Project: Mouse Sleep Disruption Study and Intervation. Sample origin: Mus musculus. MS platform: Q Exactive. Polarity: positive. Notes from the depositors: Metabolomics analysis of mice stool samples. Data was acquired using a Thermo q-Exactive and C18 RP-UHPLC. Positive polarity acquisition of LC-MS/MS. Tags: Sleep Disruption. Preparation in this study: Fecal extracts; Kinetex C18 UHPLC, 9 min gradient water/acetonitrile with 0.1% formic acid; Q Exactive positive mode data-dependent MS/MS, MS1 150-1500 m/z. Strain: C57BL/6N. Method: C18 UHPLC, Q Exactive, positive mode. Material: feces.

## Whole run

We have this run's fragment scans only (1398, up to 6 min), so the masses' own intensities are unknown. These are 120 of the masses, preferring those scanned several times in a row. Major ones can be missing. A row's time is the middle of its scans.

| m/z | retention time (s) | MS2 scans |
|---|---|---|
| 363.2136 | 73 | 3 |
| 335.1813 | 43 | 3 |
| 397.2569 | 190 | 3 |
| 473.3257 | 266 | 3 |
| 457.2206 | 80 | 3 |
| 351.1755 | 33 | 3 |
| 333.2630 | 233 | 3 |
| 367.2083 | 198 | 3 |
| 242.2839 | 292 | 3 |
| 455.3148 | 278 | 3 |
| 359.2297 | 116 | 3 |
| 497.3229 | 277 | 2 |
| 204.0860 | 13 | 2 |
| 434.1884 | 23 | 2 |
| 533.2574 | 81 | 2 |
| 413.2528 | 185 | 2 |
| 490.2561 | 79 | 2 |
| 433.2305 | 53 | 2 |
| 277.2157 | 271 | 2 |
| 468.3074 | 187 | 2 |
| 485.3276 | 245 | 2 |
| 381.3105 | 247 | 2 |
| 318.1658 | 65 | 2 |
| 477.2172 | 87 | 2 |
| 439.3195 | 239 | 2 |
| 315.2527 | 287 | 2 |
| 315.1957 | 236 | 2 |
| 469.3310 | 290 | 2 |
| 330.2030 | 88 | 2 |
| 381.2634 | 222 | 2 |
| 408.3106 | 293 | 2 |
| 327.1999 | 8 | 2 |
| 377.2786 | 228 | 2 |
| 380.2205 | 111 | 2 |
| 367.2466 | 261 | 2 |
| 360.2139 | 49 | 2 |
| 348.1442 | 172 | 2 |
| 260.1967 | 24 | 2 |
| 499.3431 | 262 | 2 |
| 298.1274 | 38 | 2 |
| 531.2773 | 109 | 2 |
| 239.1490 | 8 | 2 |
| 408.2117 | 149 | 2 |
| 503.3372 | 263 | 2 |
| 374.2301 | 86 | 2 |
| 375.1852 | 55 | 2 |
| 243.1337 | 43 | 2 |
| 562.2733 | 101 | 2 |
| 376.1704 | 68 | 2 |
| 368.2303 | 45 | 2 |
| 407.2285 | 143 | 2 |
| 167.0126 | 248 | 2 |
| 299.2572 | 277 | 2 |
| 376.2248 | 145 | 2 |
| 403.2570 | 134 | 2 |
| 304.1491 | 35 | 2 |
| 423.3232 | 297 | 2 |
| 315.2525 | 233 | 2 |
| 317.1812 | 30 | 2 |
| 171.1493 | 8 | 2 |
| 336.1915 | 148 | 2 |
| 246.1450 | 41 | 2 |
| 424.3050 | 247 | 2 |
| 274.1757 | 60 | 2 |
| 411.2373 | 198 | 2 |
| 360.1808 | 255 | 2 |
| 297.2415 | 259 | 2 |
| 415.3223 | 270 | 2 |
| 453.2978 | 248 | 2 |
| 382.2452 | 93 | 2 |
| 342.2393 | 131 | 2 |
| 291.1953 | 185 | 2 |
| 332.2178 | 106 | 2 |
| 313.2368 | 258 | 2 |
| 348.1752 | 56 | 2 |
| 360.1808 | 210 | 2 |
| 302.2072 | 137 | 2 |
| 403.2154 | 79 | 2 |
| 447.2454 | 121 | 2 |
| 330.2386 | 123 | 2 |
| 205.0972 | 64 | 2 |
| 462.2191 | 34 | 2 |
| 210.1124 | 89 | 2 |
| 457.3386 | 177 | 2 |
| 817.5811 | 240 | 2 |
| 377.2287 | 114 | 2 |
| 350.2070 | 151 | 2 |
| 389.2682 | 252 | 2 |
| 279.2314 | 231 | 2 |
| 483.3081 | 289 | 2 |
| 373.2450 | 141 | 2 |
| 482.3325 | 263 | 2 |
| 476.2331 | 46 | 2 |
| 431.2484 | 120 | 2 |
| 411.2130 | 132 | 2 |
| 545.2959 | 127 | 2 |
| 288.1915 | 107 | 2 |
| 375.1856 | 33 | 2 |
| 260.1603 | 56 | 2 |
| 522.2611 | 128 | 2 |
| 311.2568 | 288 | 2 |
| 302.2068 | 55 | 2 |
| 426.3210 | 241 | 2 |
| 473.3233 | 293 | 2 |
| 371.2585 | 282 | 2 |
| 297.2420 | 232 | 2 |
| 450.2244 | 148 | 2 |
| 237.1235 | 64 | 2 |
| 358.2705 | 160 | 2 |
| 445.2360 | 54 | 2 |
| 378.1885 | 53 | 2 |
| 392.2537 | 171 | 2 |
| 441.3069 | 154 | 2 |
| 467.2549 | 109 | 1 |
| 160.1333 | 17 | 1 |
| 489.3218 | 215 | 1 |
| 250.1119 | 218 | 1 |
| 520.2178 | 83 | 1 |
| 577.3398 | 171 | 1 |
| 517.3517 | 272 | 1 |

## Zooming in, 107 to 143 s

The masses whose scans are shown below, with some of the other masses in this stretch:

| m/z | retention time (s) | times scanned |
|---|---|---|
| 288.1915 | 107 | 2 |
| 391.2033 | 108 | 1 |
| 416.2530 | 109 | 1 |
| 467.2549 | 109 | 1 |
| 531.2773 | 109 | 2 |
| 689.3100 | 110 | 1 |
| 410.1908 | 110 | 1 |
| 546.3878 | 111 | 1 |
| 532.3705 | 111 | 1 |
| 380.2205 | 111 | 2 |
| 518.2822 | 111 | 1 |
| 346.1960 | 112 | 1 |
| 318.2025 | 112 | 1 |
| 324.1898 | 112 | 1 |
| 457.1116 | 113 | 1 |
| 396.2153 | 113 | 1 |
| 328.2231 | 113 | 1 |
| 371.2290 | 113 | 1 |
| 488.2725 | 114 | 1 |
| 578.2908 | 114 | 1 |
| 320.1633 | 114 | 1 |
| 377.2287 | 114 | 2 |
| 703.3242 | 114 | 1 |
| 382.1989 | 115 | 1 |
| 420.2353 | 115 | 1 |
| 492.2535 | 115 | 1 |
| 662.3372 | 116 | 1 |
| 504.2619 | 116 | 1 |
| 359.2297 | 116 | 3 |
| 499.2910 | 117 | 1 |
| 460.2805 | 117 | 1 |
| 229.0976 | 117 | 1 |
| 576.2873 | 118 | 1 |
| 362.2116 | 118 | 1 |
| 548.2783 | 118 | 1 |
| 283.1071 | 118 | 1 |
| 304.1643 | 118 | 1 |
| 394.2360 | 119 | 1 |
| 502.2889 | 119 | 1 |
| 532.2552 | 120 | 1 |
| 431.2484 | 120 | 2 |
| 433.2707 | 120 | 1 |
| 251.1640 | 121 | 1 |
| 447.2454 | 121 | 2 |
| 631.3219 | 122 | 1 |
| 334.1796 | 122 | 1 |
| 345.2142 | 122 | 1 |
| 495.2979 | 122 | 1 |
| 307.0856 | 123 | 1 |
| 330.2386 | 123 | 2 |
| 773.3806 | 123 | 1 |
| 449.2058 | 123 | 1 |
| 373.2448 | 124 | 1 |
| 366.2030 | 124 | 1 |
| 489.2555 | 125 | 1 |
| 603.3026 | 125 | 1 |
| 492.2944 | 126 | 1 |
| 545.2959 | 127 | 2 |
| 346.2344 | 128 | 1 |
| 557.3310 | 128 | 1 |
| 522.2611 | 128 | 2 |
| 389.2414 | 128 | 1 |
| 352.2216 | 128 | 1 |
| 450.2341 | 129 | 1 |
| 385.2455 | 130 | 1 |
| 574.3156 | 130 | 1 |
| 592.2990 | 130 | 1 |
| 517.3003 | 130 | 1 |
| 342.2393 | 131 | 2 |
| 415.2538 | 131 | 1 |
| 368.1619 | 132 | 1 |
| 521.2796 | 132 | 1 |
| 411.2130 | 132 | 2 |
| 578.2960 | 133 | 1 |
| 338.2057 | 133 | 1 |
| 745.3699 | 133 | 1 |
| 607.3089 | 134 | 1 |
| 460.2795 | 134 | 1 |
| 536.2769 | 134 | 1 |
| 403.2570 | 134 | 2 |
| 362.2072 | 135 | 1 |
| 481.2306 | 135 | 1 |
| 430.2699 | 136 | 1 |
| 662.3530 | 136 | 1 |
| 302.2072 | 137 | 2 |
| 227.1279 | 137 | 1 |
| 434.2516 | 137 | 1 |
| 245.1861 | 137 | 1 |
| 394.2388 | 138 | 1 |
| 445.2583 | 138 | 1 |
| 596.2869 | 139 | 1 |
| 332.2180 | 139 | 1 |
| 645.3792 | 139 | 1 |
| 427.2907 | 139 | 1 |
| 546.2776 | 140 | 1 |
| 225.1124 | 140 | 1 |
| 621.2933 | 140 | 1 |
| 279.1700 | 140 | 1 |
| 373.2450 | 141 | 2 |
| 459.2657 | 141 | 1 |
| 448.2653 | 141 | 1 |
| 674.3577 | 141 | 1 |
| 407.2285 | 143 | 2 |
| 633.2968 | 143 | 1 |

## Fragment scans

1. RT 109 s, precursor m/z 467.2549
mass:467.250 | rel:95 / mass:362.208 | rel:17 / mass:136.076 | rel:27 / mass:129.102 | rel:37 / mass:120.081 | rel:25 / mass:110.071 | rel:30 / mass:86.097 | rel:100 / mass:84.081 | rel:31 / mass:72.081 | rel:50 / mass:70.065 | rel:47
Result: Candidate ion formulas, none certain: C27H35N2O5+ 0.26. By mass alone: 86.097 C5H12N+, 84.081 C5H10N+, 72.081 C4H10N+, 70.065 C4H8N+.

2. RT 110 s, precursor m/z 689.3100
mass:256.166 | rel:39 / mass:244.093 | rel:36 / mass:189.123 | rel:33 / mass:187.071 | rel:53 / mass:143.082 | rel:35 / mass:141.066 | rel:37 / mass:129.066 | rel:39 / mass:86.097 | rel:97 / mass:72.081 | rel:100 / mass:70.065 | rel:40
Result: C27H45N8O13+; most likely C27H44N8O13 as [M+H]+. No structure assigned.
Peak assignments:
  70.065 C4H8N+
  72.081 C4H10N+
  86.097 C5H12N+
  129.066 C5H9N2O2+
  141.066 C6H9N2O2+
  143.082 C6H11N2O2+
  187.071 C7H11N2O4+
  189.123 C8H17N2O3+
  256.166 C12H22N3O3+

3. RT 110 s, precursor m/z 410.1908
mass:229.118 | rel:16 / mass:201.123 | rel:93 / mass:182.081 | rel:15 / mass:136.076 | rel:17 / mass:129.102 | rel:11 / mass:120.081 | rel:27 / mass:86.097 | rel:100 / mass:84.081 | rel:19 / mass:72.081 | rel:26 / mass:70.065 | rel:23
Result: Tentatively Asp-Ile-Tyr, CCC(C)C(NC(=O)C(N)CC(=O)O)C(=O)NC(Cc1ccc(O)cc1)C(=O)O or a related isomer (C19H27N3O7, [M+H]+). Class: Polypeptides.
Peak assignments:
  70.065 C4H8N+
  72.081 C4H10N+
  84.081 C5H10N+
  86.097 C5H12N+
  136.076 C8H10NO+
  182.081 C9H12NO3+
  201.123 C9H17N2O3+
  229.118 C10H17N2O4+ loss of C9H11NO3
Possible structures for C19H27N3O7 [M+H]+ (probability):
  Asp-Ile-Tyr, CCC(C)C(NC(=O)C(N)CC(=O)O)C(=O)NC(Cc1ccc(O)cc1)C(=O)O 32%
  Asp-Leu-Tyr, CC(C)CC(NC(=O)C(N)CC(=O)O)C(=O)NC(Cc1ccc(O)cc1)C(=O)O 8%
  other 60%

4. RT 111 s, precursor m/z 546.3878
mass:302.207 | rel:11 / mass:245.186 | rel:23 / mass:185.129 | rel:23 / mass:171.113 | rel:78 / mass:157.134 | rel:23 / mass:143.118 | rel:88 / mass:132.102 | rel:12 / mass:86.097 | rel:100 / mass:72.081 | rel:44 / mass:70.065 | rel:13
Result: By mass alone: 157.134 C8H17N2O+, 86.097 C5H12N+, 72.081 C4H10N+, 70.065 C4H8N+.

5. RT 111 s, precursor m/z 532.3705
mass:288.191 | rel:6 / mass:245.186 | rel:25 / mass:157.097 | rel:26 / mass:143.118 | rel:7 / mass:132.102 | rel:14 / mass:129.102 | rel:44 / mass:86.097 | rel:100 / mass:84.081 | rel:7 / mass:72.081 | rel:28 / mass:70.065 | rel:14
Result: By mass alone: 157.097 C7H13N2O2+, 86.097 C5H12N+, 84.081 C5H10N+, 72.081 C4H10N+, 70.065 C4H8N+.

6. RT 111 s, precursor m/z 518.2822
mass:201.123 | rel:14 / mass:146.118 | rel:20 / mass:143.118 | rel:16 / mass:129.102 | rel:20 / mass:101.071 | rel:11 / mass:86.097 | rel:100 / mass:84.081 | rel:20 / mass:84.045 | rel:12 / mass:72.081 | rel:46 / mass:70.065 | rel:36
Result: C22H40N5O9+; most likely C22H39N5O9 as [M+H]+. No structure assigned. This scan alone may not settle the call.
Peak assignments:
  70.065 C4H8N+
  72.081 C4H10N+
  84.045 C4H6NO+
  84.081 C5H10N+
  86.097 C5H12N+
  101.071 C4H9N2O+
  143.118 C7H15N2O+
  146.118 C7H16NO2+
  201.123 C9H17N2O3+

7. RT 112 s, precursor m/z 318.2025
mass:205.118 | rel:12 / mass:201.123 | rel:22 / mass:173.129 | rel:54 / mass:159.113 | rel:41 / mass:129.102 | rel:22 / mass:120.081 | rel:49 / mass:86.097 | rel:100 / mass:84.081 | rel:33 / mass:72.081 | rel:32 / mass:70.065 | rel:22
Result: C14H28N3O5+; most likely C14H27N3O5 as [M+H]+. No structure assigned. Class: Carboxylic acids and derivatives.
Peak assignments:
  70.065 C4H8N+
  72.081 C4H10N+
  84.081 C5H10N+
  86.097 C5H12N+
  159.113 C7H15N2O2+ loss of C7H13NO3
  173.129 C8H17N2O2+ loss of C6H11NO3
  201.123 C9H17N2O3+ loss of C5H11NO2
  205.118 C8H17N2O4+ loss of C6H11NO
Possible structures for C14H27N3O5 [M+H]+ (probability):
  Ser-Val-Ile, CCC(C)C(NC(=O)C(NC(=O)C(N)CO)C(C)C)C(=O)O 20%
  Ser-Val-Leu, CC(C)CC(NC(=O)C(NC(=O)C(N)CO)C(C)C)C(=O)O 15%
  Ser-Leu-Val, CC(C)CC(NC(=O)C(N)CO)C(=O)NC(C(=O)O)C(C)C 7%
  other 58%

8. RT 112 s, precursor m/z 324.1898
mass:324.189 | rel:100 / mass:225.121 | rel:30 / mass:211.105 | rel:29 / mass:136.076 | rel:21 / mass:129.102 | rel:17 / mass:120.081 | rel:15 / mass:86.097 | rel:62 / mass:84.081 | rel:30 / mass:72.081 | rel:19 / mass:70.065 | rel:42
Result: C14H27N3NaO4+; most likely C14H27N3O4 as [M+Na]+. No structure assigned.
Peak assignments:
  70.065 C4H8N+
  72.081 C4H10N+
  84.081 C5H10N+
  86.097 C5H12N+
  136.076 C8H10NO+
  211.105 C8H16N2NaO3+ loss of C6H11NO
  225.121 C9H18N2NaO3+ loss of C5H9NO
  324.189 precursor

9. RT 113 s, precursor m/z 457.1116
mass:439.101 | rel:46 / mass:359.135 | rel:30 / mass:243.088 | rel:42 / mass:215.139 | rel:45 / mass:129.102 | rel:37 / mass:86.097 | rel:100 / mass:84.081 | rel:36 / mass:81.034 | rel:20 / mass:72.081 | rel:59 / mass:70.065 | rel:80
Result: [M+H]+ of C17H21N4O9P; best candidate, uncertain: flavin mononucleotide, Cc1cc2nc3c(O)nc(=O)nc-3n(CC(O)C(O)C(O)COP(=O)(O)O)c2cc1C. Class: Pteridines and derivatives.
Peak assignments:
  70.065 C4H8N+
  72.081 C4H10N+
  81.034 C5H5O+
  84.081 C5H10N+
  86.097 C5H12N+
  359.135 C17H19N4O5+ loss of H3PO4
  439.101 C17H20N4O8P+ loss of H2O
Possible structures for C17H21N4O9P [M+H]+ (probability):
  flavin mononucleotide, Cc1cc2nc3c(O)nc(=O)nc-3n(CC(O)C(O)C(O)COP(=O)(O)O)c2cc1C 60%
  Cc1cc2nc3c(=O)[nH]c(=O)nc-3n(CC(O)C(OP(=O)(O)O)C(O)CO)c2cc1C 14%
  Cc1cc2nc3c(=O)[nH]c(=O)nc-3n(CC(O)C(O)C(CO)OP(=O)(O)O)c2cc1C 9%
  Cc1ccc2c(nc3c(=O)[nH]c(=O)nc-3n2CC(O)C(O)C(O)COP(=O)(O)O)c1C 6%
  Cc1cc2nc3c(=O)n(P(=O)(O)O)c(=O)nc-3n(CC(O)C(O)C(O)CO)c2cc1C 5%
  other 6%

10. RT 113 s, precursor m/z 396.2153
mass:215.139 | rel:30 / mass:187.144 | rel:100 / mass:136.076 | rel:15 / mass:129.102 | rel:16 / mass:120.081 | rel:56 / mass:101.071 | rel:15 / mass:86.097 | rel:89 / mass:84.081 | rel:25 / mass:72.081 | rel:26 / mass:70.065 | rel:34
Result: C19H30N3O6+; most likely C19H29N3O6 as [M+H]+. No structure assigned. This scan alone may not settle the call.
Peak assignments:
  70.065 C4H8N+
  72.081 C4H10N+
  84.081 C5H10N+
  86.097 C5H12N+
  101.071 C4H9N2O+
  136.076 C8H10NO+
  187.144 C9H19N2O2+
  215.139 C10H19N2O3+ loss of C9H11NO3

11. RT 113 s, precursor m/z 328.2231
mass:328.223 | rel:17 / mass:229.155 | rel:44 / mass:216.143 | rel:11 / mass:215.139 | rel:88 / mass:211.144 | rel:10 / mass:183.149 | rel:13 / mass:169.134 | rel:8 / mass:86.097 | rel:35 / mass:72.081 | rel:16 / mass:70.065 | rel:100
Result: C16H30N3O4+; most likely C16H29N3O4 as [M+H]+. No structure assigned. Class: Carboxylic acids and derivatives.
Peak assignments:
  70.065 C4H8N+
  72.081 C4H10N+
  86.097 C5H12N+
  169.134 C9H17N2O+ loss of C7H13NO3
  183.149 C10H19N2O+ loss of C6H11NO3
  211.144 C11H19N2O2+ loss of C5H11NO2
  215.139 C10H19N2O3+ loss of C6H11NO
  229.155 C11H21N2O3+ loss of C5H9NO
  328.223 precursor
Possible structures for C16H29N3O4 [M+H]+ (probability):
  Ile-Pro-Val, CCC(C)C(N)C(=O)N1CCCC1C(=O)NC(C(=O)O)C(C)C 28%
  Leu-Pro-Val, CC(C)CC(N)C(=O)N1CCCC1C(=O)NC(C(=O)O)C(C)C 10%
  CCC(C)C(NC(=O)C1CCCN1C(=O)C(N)C(C)C)C(=O)O 3%
  other 59%

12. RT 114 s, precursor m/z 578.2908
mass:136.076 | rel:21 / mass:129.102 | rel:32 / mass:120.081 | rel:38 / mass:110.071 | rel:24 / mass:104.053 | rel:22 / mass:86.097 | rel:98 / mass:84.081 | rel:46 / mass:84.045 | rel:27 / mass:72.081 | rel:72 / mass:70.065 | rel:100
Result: C24H41N7NaO8+; most likely C24H41N7O8 as [M+Na]+. No structure assigned. This ion alone may not settle the call.
Peak assignments:
  70.065 C4H8N+
  72.081 C4H10N+
  84.045 C4H6NO+
  84.081 C5H10N+
  86.097 C5H12N+
  110.071 C5H8N3+
  136.076 C8H10NO+

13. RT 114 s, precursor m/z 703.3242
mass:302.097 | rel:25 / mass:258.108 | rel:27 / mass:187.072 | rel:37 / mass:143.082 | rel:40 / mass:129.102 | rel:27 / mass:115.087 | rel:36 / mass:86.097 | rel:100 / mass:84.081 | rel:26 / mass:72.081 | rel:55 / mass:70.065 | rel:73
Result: Candidate ion formulas, none certain: C27H51N4O17+ 0.33. By mass alone: 143.082 C6H11N2O2+, 115.087 C5H11N2O+, 86.097 C5H12N+, 84.081 C5H10N+, 72.081 C4H10N+, 70.065 C4H8N+.

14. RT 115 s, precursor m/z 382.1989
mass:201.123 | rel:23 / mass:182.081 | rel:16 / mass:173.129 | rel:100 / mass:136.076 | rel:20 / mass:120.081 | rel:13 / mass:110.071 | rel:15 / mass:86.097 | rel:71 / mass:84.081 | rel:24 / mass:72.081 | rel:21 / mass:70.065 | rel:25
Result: C18H28N3O6+; most likely C18H27N3O6 as [M+H]+. No structure assigned. Class: Polypeptides.
Peak assignments:
  70.065 C4H8N+
  72.081 C4H10N+
  84.081 C5H10N+
  86.097 C5H12N+
  110.071 C5H8N3+
  136.076 C8H10NO+
  173.129 C8H17N2O2+
  182.081 C9H12NO3+
  201.123 C9H17N2O3+ loss of C9H11NO3

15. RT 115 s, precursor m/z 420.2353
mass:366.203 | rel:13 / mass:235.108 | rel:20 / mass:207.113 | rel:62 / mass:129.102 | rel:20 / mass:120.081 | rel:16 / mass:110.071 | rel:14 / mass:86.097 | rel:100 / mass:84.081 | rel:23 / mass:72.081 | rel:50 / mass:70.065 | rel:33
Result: Losses from the precursor: 3 H2O to 366.203. By mass alone: 86.097 C5H12N+, 84.081 C5H10N+, 72.081 C4H10N+, 70.065 C4H8N+.

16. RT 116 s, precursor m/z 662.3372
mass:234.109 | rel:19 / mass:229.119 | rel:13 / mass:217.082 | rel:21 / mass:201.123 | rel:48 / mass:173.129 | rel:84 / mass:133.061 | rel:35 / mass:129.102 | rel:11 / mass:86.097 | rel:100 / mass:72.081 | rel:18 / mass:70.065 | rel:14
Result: Tentative composition C27H48N7O12+.
Peak assignments:
  70.065 C4H8N+
  72.081 C4H10N+
  86.097 C5H12N+
  133.061 C4H9N2O3+
  173.129 C8H17N2O2+
  201.123 C9H17N2O3+

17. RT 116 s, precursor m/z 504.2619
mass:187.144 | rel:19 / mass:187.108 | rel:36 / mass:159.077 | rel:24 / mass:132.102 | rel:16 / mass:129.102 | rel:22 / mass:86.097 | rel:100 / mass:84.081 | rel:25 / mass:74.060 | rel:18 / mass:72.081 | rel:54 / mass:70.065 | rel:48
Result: By mass alone: 159.077 C6H11N2O3+, 86.097 C5H12N+, 84.081 C5H10N+, 74.060 C3H8NO+, 72.081 C4H10N+, 70.065 C4H8N+.

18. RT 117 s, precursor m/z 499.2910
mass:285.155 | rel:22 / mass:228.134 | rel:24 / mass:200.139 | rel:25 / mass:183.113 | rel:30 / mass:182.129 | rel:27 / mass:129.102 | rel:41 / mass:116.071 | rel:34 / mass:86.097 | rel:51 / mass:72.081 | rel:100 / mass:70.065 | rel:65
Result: C22H39N6O7+; most likely C22H38N6O7 as [M+H]+. No structure assigned. Class: Polypeptides.
Peak assignments:
  70.065 C4H8N+
  72.081 C4H10N+
  86.097 C5H12N+
  116.071 C5H10NO2+
  182.129 C9H16N3O+
  183.113 C9H15N2O2+
  200.139 C9H18N3O2+
  228.134 C10H18N3O3+
  285.155 C12H21N4O4+
Possible structures for C22H38N6O7 [M+H]+ (probability):
  CC(C)C(NC(=O)C(N)CCC(N)=O)C(=O)NCC(=O)NC(C(=O)N1CCCC1C(=O)O)C(C)C (in silico) 12%
  other 88%

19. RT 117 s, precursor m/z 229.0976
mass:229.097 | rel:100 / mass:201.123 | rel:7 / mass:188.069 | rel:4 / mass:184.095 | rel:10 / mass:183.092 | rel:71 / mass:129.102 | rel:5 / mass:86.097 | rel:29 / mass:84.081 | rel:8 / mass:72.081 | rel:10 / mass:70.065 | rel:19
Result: Tentative composition C13H13N2O2+.
Peak assignments:
  70.065 C4H8N+ loss of C9H5NO2
  183.092 C12H11N2+ loss of CH2O2
  229.097 precursor
Possible structures for C13H12N2O2 [M+H]+ (probability):
  CC1=NC(C(=O)O)Cc2c1[nH]c1ccccc21 32%
  other 68%

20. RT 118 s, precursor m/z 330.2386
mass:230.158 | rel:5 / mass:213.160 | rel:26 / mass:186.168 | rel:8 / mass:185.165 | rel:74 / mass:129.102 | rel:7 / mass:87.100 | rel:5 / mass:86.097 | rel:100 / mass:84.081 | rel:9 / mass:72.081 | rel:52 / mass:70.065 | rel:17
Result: C16H32N3O4+; most likely C16H31N3O4 as [M+H]+. No structure assigned. Class: Polypeptides.
Peak assignments:
  70.065 C4H8N+
  72.081 C4H10N+
  84.081 C5H10N+
  86.097 C5H12N+
  185.165 C10H21N2O+ loss of C6H11NO3
  213.160 C11H21N2O2+ loss of C5H11NO2
Possible structures for C16H31N3O4 [M+H]+ (probability):
  Leu-Val-Val, CC(C)CC(N)C(=O)NC(C(=O)NC(C(=O)O)C(C)C)C(C)C 11%
  Ile-Val-Val, CCC(C)C(N)C(=O)NC(C(=O)NC(C(=O)O)C(C)C)C(C)C 5%
  Val-Ile-Val, CCC(C)C(NC(=O)C(N)C(C)C)C(=O)NC(C(=O)O)C(C)C 5%
  Val-Leu-Val, CC(C)CC(NC(=O)C(N)C(C)C)C(=O)NC(C(=O)O)C(C)C 3%
  other 76%

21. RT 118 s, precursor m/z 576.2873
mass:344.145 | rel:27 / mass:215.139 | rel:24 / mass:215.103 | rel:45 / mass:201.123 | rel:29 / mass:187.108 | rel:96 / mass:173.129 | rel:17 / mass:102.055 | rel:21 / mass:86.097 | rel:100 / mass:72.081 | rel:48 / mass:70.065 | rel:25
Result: C24H42N5O11+; most likely C24H41N5O11 as [M+H]+. No structure assigned.
Peak assignments:
  70.065 C4H8N+
  72.081 C4H10N+
  86.097 C5H12N+
  102.055 C4H8NO2+
  173.129 C8H17N2O2+
  187.108 C8H15N2O3+
  201.123 C9H17N2O3+
  215.103 C9H15N2O4+
  215.139 C10H19N2O3+
  344.145 C14H22N3O7+
Possible structures for C24H41N5O11 [M+H]+ (probability):
  CC(C)CC(NC(=O)C(CCC(=O)O)NC(=O)C(NC(=O)C(N)CC(=O)O)C(C)C)C(=O)NC(C(=O)O)C(C)O (in silico) 11%
  other 89%

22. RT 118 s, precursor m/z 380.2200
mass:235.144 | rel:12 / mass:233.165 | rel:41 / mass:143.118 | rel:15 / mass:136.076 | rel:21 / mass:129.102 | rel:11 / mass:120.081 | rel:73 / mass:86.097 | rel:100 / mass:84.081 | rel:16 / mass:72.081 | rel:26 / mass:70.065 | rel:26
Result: C19H30N3O5+; most likely C19H29N3O5 as [M+H]+. No structure assigned.
Peak assignments:
  70.065 C4H8N+
  72.081 C4H10N+
  84.081 C5H10N+
  86.097 C5H12N+
  136.076 C8H10NO+
  143.118 C7H15N2O+
  233.165 C14H21N2O+ loss of C5H9NO4
  235.144 C13H19N2O2+ loss of C6H11NO3
Possible structures for C19H29N3O5 [M+H]+ (probability):
  Ile-Phe-Thr, CCC(C)C(N)C(=O)NC(Cc1ccccc1)C(=O)NC(C(=O)O)C(C)O 11%
  Leu-Phe-Thr, CC(C)CC(N)C(=O)NC(Cc1ccccc1)C(=O)NC(C(=O)O)C(C)O 10%
  other 79%

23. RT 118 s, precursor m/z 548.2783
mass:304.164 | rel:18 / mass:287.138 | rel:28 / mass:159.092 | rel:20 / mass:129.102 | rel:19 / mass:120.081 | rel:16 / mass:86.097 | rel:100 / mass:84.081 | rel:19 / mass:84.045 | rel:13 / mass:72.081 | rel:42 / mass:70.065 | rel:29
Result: By mass alone: 159.092 C10H11N2+, 86.097 C5H12N+, 84.081 C5H10N+, 84.045 C4H6NO+, 72.081 C4H10N+, 70.065 C4H8N+.

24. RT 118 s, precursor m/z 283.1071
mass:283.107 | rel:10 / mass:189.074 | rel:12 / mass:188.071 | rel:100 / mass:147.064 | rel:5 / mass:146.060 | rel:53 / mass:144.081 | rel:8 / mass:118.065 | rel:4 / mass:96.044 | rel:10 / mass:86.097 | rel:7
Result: Tentative composition C16H15N2O3+. This scan alone may not settle the call.
Peak assignments:
  96.044 C5H6NO+ loss of C11H9NO2
  118.065 C8H8N+ loss of C8H7NO3
  144.081 C10H10N+ loss of C6H5NO3
  146.060 C9H8NO+ loss of C7H7NO2
  188.071 C11H10NO2+ loss of C5H5NO
  283.107 precursor
Possible structures for C16H15N2O3 [M]+ (probability):
  O=C(O)C(Cc1c[nH]c2ccccc12)[n+]1cccc(O)c1 (in silico) 18%
  other 82%

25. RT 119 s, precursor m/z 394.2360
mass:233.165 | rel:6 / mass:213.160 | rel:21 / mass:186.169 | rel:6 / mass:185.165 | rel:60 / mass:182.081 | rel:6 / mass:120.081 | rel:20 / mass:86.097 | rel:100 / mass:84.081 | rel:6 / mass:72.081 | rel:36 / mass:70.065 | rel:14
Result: C20H32N3O5+; most likely C20H31N3O5 as [M+H]+. No structure assigned. Class: Polypeptides.
Peak assignments:
  70.065 C4H8N+
  72.081 C4H10N+
  84.081 C5H10N+
  86.097 C5H12N+
  182.081 C9H12NO3+
  185.165 C10H21N2O+
  213.160 C11H21N2O2+ loss of C9H11NO3
  233.165 C14H21N2O+ loss of C6H11NO4
Possible structures for C20H31N3O5 [M+H]+ (probability):
  Ile-Val-Tyr, CCC(C)C(N)C(=O)NC(C(=O)NC(Cc1ccc(O)cc1)C(=O)O)C(C)C 6%
  Val-Ile-Tyr, CCC(C)C(NC(=O)C(N)C(C)C)C(=O)NC(Cc1ccc(O)cc1)C(=O)O 5%
  other 89%

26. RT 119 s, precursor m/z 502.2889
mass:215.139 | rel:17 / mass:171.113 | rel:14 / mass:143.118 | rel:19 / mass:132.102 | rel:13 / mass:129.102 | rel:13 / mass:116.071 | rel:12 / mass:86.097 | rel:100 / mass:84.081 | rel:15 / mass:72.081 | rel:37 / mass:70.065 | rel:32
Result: Tentative composition C22H40N5O8+.
Peak assignments:
  70.065 C4H8N+
  72.081 C4H10N+
  84.081 C5H10N+
  86.097 C5H12N+
  116.071 C5H10NO2+
  132.102 C6H14NO2+
  143.118 C7H15N2O+
  171.113 C8H15N2O2+
  215.139 C10H19N2O3+

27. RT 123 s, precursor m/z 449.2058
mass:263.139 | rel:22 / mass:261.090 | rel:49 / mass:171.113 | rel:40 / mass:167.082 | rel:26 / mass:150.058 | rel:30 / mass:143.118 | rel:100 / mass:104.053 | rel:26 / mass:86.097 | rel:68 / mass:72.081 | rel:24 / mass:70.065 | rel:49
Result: C18H33N4O7S+; most likely C18H32N4O7S as [M+H]+. No structure assigned. Class: Polypeptides.
Peak assignments:
  70.065 C4H8N+
  72.081 C4H10N+
  86.097 C5H12N+
  104.053 C4H10NS+
  143.118 C7H15N2O+
  150.058 C5H12NO2S+
  167.082 C8H11N2O2+
  171.113 C8H15N2O2+
  261.090 C10H17N2O4S+ loss of C8H16N2O3
  263.139 C14H19N2O3+
Possible structures for C18H32N4O7S [M+H]+ (probability):
  CCC(C)C(NC(=O)CN)C(=O)NC(CCC(=O)O)C(=O)NC(CCSC)C(=O)O (in silico) 14%
  other 86%

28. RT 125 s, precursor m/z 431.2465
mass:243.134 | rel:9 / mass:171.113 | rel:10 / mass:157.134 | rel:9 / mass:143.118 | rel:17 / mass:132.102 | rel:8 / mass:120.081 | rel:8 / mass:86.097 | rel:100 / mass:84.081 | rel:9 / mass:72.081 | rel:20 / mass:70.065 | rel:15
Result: C19H35N4O7+; most likely C19H34N4O7 as [M+H]+. No structure assigned. Class: Polypeptides.
Peak assignments:
  70.065 C4H8N+
  72.081 C4H10N+
  84.081 C5H10N+
  86.097 C5H12N+
  132.102 C6H14NO2+
  143.118 C7H15N2O+
  157.134 C8H17N2O+
  171.113 C8H15N2O2+
  243.134 C11H19N2O4+ loss of C8H16N2O3

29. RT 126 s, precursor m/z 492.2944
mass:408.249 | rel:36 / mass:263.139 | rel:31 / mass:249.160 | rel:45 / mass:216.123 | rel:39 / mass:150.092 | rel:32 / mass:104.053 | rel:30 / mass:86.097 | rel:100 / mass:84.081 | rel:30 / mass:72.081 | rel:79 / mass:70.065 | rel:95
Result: By mass alone: 150.092 C9H12NO+, 86.097 C5H12N+, 84.081 C5H10N+, 72.081 C4H10N+, 70.065 C4H8N+.

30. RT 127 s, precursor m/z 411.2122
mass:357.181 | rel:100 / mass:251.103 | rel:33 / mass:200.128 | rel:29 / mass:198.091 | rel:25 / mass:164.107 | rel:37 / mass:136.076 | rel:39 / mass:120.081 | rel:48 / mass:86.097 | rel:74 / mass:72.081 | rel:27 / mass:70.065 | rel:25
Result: C20H31N2O7+; most likely C20H30N2O7 as [M+H]+. No structure assigned. Class: Carboxylic acids and derivatives.
Peak assignments:
  70.065 C4H8N+
  72.081 C4H10N+
  86.097 C5H12N+
  136.076 C8H10NO+
  164.107 C10H14NO+
  198.091 C13H12NO+
  200.128 C10H18NO3+
  251.103 C12H15N2O4+ loss of C8H16O3
  357.181 C20H25N2O4+ loss of 3 H2O

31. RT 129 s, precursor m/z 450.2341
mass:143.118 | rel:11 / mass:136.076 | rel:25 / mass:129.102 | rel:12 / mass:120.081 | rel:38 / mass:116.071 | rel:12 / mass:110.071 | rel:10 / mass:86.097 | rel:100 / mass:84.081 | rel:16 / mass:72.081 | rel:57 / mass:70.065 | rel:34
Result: C21H32N5O6+; most likely C21H31N5O6 as [M+H]+. No structure assigned.
Peak assignments:
  70.065 C4H8N+
  72.081 C4H10N+
  84.081 C5H10N+
  86.097 C5H12N+
  110.071 C5H8N3+
  116.071 C5H10NO2+
  136.076 C8H10NO+
  143.118 C7H15N2O+

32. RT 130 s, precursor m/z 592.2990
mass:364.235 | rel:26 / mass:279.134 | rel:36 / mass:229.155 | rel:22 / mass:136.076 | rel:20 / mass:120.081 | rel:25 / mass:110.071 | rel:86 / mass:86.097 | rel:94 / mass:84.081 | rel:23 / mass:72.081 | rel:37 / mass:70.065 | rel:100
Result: Tentative composition C26H43N5NaO9+. This ion alone may not settle the call.
Peak assignments:
  70.065 C4H8N+
  72.081 C4H10N+
  84.081 C5H10N+
  86.097 C5H12N+
  110.071 C5H8N3+
  136.076 C8H10NO+
  229.155 C11H21N2O3+
  279.134 C14H19N2O4+

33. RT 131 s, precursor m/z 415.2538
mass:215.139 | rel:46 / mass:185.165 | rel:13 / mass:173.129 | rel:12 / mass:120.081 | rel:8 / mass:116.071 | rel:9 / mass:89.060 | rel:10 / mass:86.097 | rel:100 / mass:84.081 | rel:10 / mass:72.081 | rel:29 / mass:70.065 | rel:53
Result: C19H35N4O6+; most likely C19H34N4O6 as [M+H]+. No structure assigned.
Peak assignments:
  70.065 C4H8N+
  72.081 C4H10N+
  84.081 C5H10N+
  86.097 C5H12N+
  89.060 C4H9O2+
  116.071 C5H10NO2+
  173.129 C8H17N2O2+
  185.165 C10H21N2O+
  215.139 C10H19N2O3+

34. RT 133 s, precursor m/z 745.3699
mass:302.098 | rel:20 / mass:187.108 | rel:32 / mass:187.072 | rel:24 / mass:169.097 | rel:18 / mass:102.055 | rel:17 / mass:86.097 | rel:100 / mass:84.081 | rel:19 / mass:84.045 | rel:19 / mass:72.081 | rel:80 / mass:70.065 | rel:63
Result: Precursor ion composition C30H57N4O17+; no structure assigned.
Peak assignments:
  70.065 C4H8N+
  72.081 C4H10N+
  84.045 C4H6NO+
  84.081 C5H10N+
  86.097 C5H12N+
  102.055 C4H8NO2+
  169.097 C8H13N2O2+
  187.072 C7H11N2O4+
  187.108 C8H15N2O3+

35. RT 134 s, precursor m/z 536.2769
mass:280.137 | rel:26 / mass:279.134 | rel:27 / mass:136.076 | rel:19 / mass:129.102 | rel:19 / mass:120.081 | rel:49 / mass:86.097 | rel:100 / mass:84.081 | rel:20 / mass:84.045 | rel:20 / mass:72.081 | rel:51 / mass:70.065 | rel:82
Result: By mass alone: 136.076 C8H10NO+, 86.097 C5H12N+, 84.081 C5H10N+, 84.045 C4H6NO+, 72.081 C4H10N+, 70.065 C4H8N+.

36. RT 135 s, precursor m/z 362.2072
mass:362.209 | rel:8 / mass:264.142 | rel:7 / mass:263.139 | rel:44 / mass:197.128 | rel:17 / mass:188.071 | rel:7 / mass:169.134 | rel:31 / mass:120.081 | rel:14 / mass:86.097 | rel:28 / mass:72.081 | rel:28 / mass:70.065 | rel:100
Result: C19H28N3O4+; most likely C19H27N3O4 as [M+H]+. No structure assigned.
Peak assignments:
  70.065 C4H8N+
  72.081 C4H10N+
  86.097 C5H12N+
  169.134 C9H17N2O+ loss of C10H11NO3
  188.071 C11H10NO2+ loss of C8H18N2O2
  197.128 C10H17N2O2+ loss of C9H11NO2
  263.139 C14H19N2O3+ loss of C5H9NO
  362.209 precursor
Possible structures for C19H27N3O4 [M+H]+ (probability):
  Pro-Phe-Val, CC(C)C(NC(=O)C(Cc1ccccc1)NC(=O)C1CCCN1)C(=O)O 9%
  Phe-Pro-Val, CC(C)C(NC(=O)C1CCCN1C(=O)C(N)Cc1ccccc1)C(=O)O 3%
  other 88%

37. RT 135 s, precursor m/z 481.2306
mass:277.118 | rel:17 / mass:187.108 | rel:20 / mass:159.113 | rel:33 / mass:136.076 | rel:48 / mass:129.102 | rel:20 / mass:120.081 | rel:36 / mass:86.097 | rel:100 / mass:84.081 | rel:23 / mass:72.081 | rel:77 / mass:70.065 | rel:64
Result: C22H33N4O8+; most likely C22H32N4O8 as [M+H]+. No structure assigned. Class: Polypeptides.
Peak assignments:
  70.065 C4H8N+
  72.081 C4H10N+
  84.081 C5H10N+
  86.097 C5H12N+
  136.076 C8H10NO+
  159.113 C7H15N2O2+
  187.108 C8H15N2O3+
  277.118 C14H17N2O4+

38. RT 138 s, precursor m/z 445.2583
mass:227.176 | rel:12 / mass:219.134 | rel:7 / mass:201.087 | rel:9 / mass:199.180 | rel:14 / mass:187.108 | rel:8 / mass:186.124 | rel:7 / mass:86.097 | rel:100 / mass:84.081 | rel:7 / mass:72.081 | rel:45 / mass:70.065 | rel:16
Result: By mass alone: 86.097 C5H12N+, 84.081 C5H10N+, 72.081 C4H10N+, 70.065 C4H8N+.

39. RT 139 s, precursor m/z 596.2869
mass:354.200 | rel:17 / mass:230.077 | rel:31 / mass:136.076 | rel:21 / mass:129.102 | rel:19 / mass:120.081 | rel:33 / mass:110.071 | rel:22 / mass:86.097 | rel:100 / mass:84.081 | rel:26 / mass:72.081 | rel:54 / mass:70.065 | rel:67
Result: Tentative composition C25H43N5NaO10+. This ion alone may not settle the call.
Peak assignments:
  70.065 C4H8N+
  72.081 C4H10N+
  84.081 C5H10N+
  86.097 C5H12N+
  110.071 C5H8N3+
  136.076 C8H10NO+
  230.077 C8H12N3O5+

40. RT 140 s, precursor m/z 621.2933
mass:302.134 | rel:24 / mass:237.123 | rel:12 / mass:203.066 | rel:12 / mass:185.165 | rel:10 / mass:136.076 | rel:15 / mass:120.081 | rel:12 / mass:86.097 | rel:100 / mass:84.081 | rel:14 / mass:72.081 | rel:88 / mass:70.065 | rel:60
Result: By mass alone: 86.097 C5H12N+, 84.081 C5H10N+, 72.081 C4H10N+, 70.065 C4H8N+.

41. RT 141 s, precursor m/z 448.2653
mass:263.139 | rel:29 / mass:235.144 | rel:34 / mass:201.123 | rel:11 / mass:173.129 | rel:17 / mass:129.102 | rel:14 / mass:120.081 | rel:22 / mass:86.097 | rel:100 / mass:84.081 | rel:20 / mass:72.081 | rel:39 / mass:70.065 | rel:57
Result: Candidate ion formulas, none certain: C20H38N3O8+ 0.22. By mass alone: 86.097 C5H12N+, 84.081 C5H10N+, 72.081 C4H10N+, 70.065 C4H8N+.

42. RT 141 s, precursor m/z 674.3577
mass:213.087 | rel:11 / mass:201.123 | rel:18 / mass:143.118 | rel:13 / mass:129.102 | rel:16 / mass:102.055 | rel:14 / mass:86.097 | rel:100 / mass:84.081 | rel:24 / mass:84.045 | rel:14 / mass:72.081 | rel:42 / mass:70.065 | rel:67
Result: By mass alone: 102.055 C4H8NO2+, 86.097 C5H12N+, 84.081 C5H10N+, 84.045 C4H6NO+, 72.081 C4H10N+, 70.065 C4H8N+.

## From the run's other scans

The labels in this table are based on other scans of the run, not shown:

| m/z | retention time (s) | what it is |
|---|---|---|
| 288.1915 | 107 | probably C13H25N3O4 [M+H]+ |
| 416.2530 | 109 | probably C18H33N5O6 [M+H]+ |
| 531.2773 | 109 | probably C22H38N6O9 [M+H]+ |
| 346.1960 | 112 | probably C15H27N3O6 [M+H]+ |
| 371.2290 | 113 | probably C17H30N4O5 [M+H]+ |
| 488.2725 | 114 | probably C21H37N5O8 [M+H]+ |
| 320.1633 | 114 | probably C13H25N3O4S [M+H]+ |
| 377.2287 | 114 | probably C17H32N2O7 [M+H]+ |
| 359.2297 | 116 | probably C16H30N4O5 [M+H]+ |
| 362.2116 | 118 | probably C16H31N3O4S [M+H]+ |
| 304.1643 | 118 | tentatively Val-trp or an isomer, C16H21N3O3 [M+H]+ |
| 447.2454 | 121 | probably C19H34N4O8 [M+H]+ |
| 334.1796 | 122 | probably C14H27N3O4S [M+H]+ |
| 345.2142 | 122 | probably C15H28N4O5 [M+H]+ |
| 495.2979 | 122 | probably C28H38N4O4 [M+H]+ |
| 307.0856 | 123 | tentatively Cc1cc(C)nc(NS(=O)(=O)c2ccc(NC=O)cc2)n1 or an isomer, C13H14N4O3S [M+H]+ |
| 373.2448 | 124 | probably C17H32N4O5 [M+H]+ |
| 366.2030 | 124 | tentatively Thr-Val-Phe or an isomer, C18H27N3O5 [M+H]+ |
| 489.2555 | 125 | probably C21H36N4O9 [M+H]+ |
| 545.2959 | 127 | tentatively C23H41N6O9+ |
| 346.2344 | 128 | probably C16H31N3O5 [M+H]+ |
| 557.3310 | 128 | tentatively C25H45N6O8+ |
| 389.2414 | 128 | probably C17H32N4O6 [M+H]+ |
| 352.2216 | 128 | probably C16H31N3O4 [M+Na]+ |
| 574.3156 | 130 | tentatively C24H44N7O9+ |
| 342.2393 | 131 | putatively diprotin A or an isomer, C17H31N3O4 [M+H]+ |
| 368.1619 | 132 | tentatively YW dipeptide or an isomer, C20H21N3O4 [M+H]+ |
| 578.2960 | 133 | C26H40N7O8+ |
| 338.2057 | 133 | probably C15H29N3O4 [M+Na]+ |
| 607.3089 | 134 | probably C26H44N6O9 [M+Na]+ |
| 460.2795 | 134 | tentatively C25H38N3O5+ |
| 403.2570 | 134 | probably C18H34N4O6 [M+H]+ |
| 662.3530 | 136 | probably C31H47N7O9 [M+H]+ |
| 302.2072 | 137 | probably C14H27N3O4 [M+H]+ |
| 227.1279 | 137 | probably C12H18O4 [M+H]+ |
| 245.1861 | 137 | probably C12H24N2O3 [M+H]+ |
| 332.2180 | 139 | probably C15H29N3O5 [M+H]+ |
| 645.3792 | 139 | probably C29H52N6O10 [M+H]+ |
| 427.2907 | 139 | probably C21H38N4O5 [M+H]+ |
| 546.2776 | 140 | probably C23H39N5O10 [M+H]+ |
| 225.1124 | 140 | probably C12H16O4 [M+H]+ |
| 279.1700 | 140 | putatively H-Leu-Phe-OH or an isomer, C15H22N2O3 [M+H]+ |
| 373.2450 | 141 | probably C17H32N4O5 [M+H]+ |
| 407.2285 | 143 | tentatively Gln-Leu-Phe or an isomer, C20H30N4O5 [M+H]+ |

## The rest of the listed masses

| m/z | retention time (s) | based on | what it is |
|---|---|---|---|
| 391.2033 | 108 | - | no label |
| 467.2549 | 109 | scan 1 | no label |
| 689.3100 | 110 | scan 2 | probably C27H44N8O13 [M+H]+ |
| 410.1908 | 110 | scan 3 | tentatively Asp-Ile-Tyr or an isomer, C19H27N3O7 [M+H]+ |
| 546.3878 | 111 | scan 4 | no label |
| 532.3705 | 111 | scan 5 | no label |
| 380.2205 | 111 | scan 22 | probably C19H29N3O5 [M+H]+ |
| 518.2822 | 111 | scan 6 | probably C22H39N5O9 [M+H]+ |
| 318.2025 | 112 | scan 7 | probably C14H27N3O5 [M+H]+ |
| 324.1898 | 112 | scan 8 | probably C14H27N3O4 [M+Na]+ |
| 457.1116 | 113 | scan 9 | tentatively flavin mononucleotide, C17H21N4O9P [M+H]+ |
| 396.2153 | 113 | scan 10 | probably C19H29N3O6 [M+H]+ |
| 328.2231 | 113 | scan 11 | probably C16H29N3O4 [M+H]+ |
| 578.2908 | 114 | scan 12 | probably C24H41N7O8 [M+Na]+ |
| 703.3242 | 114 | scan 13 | no label |
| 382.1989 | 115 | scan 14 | probably C18H27N3O6 [M+H]+ |
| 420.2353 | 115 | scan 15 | no label |
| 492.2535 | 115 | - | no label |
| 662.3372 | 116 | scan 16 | tentatively C27H48N7O12+ |
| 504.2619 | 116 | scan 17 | no label |
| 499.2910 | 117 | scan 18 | probably C22H38N6O7 [M+H]+ |
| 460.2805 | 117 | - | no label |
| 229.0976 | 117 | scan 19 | tentatively C13H13N2O2+ |
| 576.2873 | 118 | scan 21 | probably C24H41N5O11 [M+H]+ |
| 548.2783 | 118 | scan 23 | no label |
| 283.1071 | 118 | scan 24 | tentatively C16H15N2O3+ |
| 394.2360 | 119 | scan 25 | probably C20H31N3O5 [M+H]+ |
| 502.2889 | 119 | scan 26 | tentatively C22H40N5O8+ |
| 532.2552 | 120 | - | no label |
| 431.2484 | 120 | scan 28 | probably C19H34N4O7 [M+H]+ |
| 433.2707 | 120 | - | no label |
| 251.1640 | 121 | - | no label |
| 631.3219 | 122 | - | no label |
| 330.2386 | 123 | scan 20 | probably C16H31N3O4 [M+H]+ |
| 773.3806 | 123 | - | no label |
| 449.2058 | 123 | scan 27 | probably C18H32N4O7S [M+H]+ |
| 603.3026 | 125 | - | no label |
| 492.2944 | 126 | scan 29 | no label |
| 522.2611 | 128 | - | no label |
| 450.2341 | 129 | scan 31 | probably C21H31N5O6 [M+H]+ |
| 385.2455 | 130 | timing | probably [M+H-H2O]+ of the molecule that gives 403.2570 (C18H34N4O6) |
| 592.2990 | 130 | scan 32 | tentatively C26H43N5NaO9+ |
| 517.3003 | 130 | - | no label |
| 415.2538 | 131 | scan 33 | probably C19H34N4O6 [M+H]+ |
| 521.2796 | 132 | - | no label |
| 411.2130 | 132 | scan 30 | probably C20H30N2O7 [M+H]+ |
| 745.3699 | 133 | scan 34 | C30H57N4O17+ |
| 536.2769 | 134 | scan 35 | no label |
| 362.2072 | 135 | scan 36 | probably C19H27N3O4 [M+H]+ |
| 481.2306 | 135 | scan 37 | probably C22H32N4O8 [M+H]+ |
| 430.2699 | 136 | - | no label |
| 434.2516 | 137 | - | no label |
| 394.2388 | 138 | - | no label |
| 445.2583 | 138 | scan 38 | no label |
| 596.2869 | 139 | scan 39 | tentatively C25H43N5NaO10+ |
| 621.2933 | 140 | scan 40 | no label |
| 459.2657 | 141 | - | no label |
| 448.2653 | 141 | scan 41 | no label |
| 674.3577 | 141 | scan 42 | no label |
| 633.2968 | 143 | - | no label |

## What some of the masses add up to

- At 134 s, 2 masses probably come from one molecule, C18H34N4O6: 403.2570 [M+H]+ and 385.2455 [M+H-H2O]+.